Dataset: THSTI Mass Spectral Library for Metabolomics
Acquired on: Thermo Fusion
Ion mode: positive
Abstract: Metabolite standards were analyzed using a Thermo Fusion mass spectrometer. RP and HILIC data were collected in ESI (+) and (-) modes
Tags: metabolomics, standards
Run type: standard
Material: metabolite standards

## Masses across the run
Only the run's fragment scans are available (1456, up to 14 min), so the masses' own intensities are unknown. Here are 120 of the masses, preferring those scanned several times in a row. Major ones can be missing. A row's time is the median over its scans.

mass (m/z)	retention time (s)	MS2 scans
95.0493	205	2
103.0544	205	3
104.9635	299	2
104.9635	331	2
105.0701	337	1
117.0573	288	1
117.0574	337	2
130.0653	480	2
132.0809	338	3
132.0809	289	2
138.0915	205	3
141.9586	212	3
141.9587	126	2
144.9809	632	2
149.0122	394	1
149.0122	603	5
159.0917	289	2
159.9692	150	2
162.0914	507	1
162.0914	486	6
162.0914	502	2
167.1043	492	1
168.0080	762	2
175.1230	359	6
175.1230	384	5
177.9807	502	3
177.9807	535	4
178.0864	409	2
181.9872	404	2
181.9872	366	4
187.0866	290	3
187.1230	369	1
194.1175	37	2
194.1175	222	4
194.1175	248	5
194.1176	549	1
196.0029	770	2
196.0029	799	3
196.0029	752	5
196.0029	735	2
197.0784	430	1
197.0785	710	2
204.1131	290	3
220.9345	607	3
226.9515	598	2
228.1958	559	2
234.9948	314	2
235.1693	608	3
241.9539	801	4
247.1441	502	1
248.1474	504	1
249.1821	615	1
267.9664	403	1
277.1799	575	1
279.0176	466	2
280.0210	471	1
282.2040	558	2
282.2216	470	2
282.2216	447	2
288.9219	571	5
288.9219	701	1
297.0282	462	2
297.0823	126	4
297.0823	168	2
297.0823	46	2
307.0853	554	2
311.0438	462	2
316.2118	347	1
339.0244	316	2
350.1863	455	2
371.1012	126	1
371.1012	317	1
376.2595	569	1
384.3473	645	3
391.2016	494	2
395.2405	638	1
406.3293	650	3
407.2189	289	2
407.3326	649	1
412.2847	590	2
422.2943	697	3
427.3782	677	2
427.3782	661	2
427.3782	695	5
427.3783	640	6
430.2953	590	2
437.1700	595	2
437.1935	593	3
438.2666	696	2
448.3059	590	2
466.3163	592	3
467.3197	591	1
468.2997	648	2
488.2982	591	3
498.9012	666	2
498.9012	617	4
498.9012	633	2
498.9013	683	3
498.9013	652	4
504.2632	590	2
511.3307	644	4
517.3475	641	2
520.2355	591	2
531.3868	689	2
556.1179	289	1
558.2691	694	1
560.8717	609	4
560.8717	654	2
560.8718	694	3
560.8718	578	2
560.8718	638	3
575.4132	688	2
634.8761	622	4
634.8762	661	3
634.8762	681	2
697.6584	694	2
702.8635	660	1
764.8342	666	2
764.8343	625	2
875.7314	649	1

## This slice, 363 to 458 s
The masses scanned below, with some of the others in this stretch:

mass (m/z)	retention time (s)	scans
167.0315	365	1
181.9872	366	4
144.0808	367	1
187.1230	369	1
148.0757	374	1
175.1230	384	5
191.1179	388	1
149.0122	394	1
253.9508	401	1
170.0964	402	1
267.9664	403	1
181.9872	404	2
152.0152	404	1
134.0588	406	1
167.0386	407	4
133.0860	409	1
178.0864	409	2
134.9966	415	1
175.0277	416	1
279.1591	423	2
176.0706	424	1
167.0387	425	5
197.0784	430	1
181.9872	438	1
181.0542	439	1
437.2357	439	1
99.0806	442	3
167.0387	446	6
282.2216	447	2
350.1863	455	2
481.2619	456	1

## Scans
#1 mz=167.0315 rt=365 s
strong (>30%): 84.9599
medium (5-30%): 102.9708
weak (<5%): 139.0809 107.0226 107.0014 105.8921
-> Best ion formula, uncertain: C6H8NaO4+. Some main peaks are unassigned, so the spectrum may be mixed.

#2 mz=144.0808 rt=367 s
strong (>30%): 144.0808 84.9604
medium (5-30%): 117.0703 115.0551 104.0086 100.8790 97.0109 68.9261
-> Composition C10H10N+; not identified further. Possibly formed in the source.

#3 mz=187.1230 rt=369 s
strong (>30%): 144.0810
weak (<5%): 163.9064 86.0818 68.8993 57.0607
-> Ion C12H15N2+, likely [M+H]+ of C12H14N2; structure open.
Peaks:
- 144.0810 C10H10N+
Ranked candidates for C12H14N2 [M+H]+:
- Azepindole, c1ccc2c(c1)cc1n2CCCNC1 (0.26)
- none of these (0.74)

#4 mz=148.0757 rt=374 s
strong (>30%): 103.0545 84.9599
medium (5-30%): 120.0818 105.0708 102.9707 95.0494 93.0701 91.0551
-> Composition C9H10NO+; not identified further. Some main peaks are unassigned, so the spectrum may be mixed.

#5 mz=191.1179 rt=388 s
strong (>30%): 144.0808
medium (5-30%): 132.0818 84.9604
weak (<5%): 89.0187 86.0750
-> Ion C11H15N2O+, likely [M+H]+ of C11H14N2O; structure open.
Peaks:
- 132.0818 C9H10N+
- 144.0808 C10H10N+
Ranked candidates for C11H14N2O [M+H]+:
- 2-(1H-indol-3-yl)-N-methoxyethanamine, CONCCc1c[nH]c2ccccc12 (0.23)
- none of these (0.77)

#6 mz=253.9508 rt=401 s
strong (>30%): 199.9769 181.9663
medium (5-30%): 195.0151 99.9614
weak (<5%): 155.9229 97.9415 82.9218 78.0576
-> Likely inorganic or metal-containing ion.

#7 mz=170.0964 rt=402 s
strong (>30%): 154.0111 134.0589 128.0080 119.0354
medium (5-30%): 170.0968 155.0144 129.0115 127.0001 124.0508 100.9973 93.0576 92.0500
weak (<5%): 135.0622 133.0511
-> Composition C12H12N+; not identified further. A better scan would help confirm this. Some main peaks are unassigned, so the spectrum may be mixed.

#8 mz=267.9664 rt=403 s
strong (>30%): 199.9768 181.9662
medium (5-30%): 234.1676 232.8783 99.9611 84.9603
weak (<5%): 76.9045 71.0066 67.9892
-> Likely inorganic or metal-containing ion.

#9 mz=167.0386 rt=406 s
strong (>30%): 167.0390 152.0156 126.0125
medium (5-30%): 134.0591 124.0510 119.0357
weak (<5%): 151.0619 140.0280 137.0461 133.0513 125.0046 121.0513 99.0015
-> Thiopurine s-methylether, C6H6N4S, [M+H]+, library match (level 2). SMILES CSc1ncnc2[nH]cnc12.
Peaks:
- 99.0015 C3H3N2S+
- 119.0357 C5H3N4+
- 121.0513 C5H5N4+
- 126.0125 C4H4N3S+
- 133.0513 C6H5N4+
- 134.0591 C6H6N4+•
- 140.0280 C5H6N3S+
- 152.0156 C5H4N4S+•
- 167.0390 C6H7N4S+ (precursor)

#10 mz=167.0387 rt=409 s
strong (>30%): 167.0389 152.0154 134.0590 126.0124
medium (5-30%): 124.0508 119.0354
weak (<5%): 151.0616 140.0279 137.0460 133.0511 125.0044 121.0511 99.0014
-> [M+H]+, C6H6N4S, CSc1ncnc2[nH]cnc12, Thiopurine s-methylether [level 2].
Peaks:
- 99.0014 C3H3N2S+
- 119.0354 C5H3N4+
- 121.0511 C5H5N4+
- 126.0124 C4H4N3S+
- 133.0511 C6H5N4+
- 134.0590 C6H6N4+•
- 140.0279 C5H6N3S+
- 152.0154 C5H4N4S+•
- 167.0389 C6H7N4S+ (precursor)

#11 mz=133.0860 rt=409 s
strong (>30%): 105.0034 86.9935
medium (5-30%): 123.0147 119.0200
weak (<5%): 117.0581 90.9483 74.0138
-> Best ion formula, uncertain: C6H13O3+. Some main peaks are unassigned, so the spectrum may be mixed.

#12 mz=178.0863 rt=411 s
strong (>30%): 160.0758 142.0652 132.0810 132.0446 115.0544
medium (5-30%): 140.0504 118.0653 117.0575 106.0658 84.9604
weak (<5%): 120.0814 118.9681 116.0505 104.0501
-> Ion C10H12NO2+, likely [M+H]+ of C10H11NO2; structure open.
Peaks:
- 106.0658 C7H8N+
- 115.0544 C9H7+
- 117.0575 C8H7N+•
- 118.0653 C8H8N+
- 132.0446 C8H6NO+
- 132.0810 C9H10N+
- 142.0652 C10H8N+
- 160.0758 C10H10NO+
Ranked candidates for C10H11NO2 [M+H]+:
- 3-hydroxy-1,3,4,5-tetrahydro-1-benzazepin-2-one, O=C1Nc2ccccc2CCC1O (0.14)
- 3-(2-hydroxyethyl)-1,3-dihydroindol-2-one, O=C1Nc2ccccc2C1CCO (0.04)
- none of these (0.82)

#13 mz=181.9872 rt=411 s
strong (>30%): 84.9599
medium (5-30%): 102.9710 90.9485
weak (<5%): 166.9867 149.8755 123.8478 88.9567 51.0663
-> Likely inorganic or metal-containing ion. A better scan would help confirm this.

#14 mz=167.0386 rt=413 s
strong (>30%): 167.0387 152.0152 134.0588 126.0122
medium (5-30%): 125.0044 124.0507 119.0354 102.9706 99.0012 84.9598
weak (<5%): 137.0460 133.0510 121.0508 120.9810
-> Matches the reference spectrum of Thiopurine s-methylether. Formula C6H6N4S, ion [M+H]+, structure CSc1ncnc2[nH]cnc12.
Peaks:
- 99.0012 C3H3N2S+
- 119.0354 C5H3N4+
- 121.0508 C5H5N4+
- 126.0122 C4H4N3S+
- 133.0510 C6H5N4+
- 134.0588 C6H6N4+•
- 152.0152 C5H4N4S+•
- 167.0387 C6H7N4S+ (precursor)

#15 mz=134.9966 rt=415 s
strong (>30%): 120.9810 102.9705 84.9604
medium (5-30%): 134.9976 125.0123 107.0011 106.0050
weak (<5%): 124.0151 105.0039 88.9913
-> Likely metal adduct ion.

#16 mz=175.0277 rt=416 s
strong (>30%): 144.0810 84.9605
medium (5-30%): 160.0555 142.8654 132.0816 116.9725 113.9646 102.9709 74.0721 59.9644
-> Likely inorganic or metal-containing ion.

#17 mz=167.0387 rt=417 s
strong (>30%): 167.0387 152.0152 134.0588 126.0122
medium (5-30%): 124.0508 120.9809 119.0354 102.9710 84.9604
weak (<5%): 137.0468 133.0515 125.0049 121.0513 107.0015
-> [M+H]+ of Thiopurine s-methylether (C6H6N4S); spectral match. CSc1ncnc2[nH]cnc12.
Peaks:
- 119.0354 C5H3N4+
- 126.0122 C4H4N3S+
- 133.0515 C6H5N4+
- 134.0588 C6H6N4+•
- 152.0152 C5H4N4S+•
- 167.0387 C6H7N4S+ (precursor)

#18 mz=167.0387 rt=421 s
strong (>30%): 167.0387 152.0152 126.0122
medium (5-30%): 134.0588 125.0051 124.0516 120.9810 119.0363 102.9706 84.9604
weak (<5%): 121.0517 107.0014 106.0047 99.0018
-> Composition C6H7N4S+; not identified further. Likely class: Imidazopyrimidines.
Peaks:
- 99.0018 C3H3N2S+
- 119.0363 C5H3N4+
- 121.0517 C5H5N4+
- 125.0051 C4H3N3S+•
- 126.0122 C4H4N3S+
- 134.0588 C6H6N4+•
- 152.0152 C5H4N4S+•
- 167.0387 C6H7N4S+ (precursor)

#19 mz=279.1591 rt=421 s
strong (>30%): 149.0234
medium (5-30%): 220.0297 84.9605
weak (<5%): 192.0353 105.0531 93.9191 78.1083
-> Ion C16H23O4+, likely [M+H]+ of C16H22O4; structure open. Likely class: Benzene and substituted derivatives.
Peaks:
- 149.0234 C8H5O3+
Ranked candidates for C16H22O4 [M+H]+:
- Dibutyl phthalate, CCCCOC(=O)c1ccccc1C(=O)OCCCC (0.15)
- Octyl hydrogen phthalate, CCCCCCCCOC(=O)c1ccccc1C(=O)O (0.05)
- Diisobutyl phthalate, CC(C)COC(=O)c1ccccc1C(=O)OCC(C)C (0.05)
- none of these (0.75)

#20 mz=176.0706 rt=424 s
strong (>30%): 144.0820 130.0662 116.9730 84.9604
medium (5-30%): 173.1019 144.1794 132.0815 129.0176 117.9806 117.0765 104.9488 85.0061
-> Composition C10H10NO2+; not identified further. Some main peaks are unassigned, so the spectrum may be mixed.

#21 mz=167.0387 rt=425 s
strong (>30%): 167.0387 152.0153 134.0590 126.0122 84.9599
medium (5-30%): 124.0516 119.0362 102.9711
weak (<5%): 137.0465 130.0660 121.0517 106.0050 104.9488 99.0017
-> Thiopurine s-methylether, C6H6N4S, [M+H]+, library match (level 2). SMILES CSc1ncnc2[nH]cnc12.
Peaks:
- 119.0362 C5H3N4+
- 121.0517 C5H5N4+
- 126.0122 C4H4N3S+
- 134.0590 C6H6N4+•
- 152.0153 C5H4N4S+•
- 167.0387 C6H7N4S+ (precursor)

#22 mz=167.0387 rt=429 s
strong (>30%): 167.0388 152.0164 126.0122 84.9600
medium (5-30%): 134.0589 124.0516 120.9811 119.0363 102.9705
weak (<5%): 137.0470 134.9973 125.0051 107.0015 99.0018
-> Composition C6H7N4S+; not identified further.
Peaks:
- 99.0018 C3H3N2S+
- 119.0363 C5H3N4+
- 126.0122 C4H4N3S+
- 134.0589 C6H6N4+•
- 152.0164 C5H4N4S+•
- 167.0388 C6H7N4S+ (precursor)

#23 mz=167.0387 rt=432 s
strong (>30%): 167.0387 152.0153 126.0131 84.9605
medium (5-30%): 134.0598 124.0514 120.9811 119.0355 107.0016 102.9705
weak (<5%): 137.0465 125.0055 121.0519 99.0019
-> Composition C6H7N4S+; not identified further.
Peaks:
- 99.0019 C3H3N2S+
- 119.0355 C5H3N4+
- 121.0519 C5H5N4+
- 126.0131 C4H4N3S+
- 134.0598 C6H6N4+•
- 152.0153 C5H4N4S+•
- 167.0387 C6H7N4S+ (precursor)

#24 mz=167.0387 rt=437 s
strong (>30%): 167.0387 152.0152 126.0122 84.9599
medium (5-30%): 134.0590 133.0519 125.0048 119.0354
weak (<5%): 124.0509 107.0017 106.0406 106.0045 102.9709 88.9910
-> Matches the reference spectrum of Thiopurine s-methylether. Formula C6H6N4S, ion [M+H]+, structure CSc1ncnc2[nH]cnc12.
Peaks:
- 119.0354 C5H3N4+
- 126.0122 C4H4N3S+
- 133.0519 C6H5N4+
- 134.0590 C6H6N4+•
- 152.0152 C5H4N4S+•
- 167.0387 C6H7N4S+ (precursor)

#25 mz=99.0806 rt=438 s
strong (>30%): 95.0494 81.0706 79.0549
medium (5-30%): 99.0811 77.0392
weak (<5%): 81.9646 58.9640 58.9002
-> Ion C6H11O+, likely [M+H]+ of C6H10O; structure open.

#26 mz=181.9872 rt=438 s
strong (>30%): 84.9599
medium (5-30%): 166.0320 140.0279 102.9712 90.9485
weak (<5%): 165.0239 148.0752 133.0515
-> Likely inorganic or metal-containing ion. A better scan would help confirm this.

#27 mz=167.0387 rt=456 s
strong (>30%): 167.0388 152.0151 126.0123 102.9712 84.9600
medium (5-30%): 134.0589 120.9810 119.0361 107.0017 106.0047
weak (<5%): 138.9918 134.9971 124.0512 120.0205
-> Composition C6H7N4S+; not identified further.

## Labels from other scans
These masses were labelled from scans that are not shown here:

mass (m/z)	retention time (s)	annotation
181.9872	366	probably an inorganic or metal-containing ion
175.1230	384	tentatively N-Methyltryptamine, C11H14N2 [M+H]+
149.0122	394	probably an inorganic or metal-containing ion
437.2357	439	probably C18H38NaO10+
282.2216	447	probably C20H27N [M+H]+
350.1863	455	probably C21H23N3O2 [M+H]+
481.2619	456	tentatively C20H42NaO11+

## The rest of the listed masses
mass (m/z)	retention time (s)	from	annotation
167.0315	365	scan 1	tentatively C6H8NaO4+ (the spectrum may be mixed)
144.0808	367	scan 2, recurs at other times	probably C10H10N+ (perhaps background, or a peak's tail)
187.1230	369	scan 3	probably C12H14N2 [M+H]+
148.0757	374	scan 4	probably C9H10NO+ (the spectrum may be mixed)
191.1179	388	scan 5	probably C11H14N2O [M+H]+
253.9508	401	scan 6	probably an inorganic or metal-containing ion
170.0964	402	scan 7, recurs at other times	probably C12H12N+ (the spectrum may be mixed) (perhaps background, or a peak's tail)
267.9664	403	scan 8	probably an inorganic or metal-containing ion
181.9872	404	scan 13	probably an inorganic or metal-containing ion
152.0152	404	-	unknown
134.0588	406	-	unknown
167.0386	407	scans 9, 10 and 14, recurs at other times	putatively Thiopurine s-methylether, C6H6N4S [M+H]+ (perhaps background, or a peak's tail)
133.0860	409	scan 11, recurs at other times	tentatively C6H13O3+ (the spectrum may be mixed) (perhaps background, or a peak's tail)
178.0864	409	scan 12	probably C10H11NO2 [M+H]+
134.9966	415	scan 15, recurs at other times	probably a metal adduct ion (perhaps background, or a peak's tail)
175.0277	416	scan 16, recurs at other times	probably an inorganic or metal-containing ion (perhaps background, or a peak's tail)
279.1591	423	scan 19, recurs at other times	probably C16H22O4 [M+H]+ (perhaps background, or a peak's tail)
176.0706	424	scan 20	probably C10H10NO2+ (the spectrum may be mixed)
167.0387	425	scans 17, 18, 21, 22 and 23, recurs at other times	putatively Thiopurine s-methylether, C6H6N4S [M+H]+ (perhaps background, or a peak's tail)
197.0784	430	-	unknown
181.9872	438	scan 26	probably an inorganic or metal-containing ion
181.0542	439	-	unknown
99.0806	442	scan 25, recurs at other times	probably C6H10O [M+H]+ (perhaps background, or a peak's tail)
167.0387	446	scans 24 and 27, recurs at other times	putatively Thiopurine s-methylether, C6H6N4S [M+H]+ (perhaps background, or a peak's tail)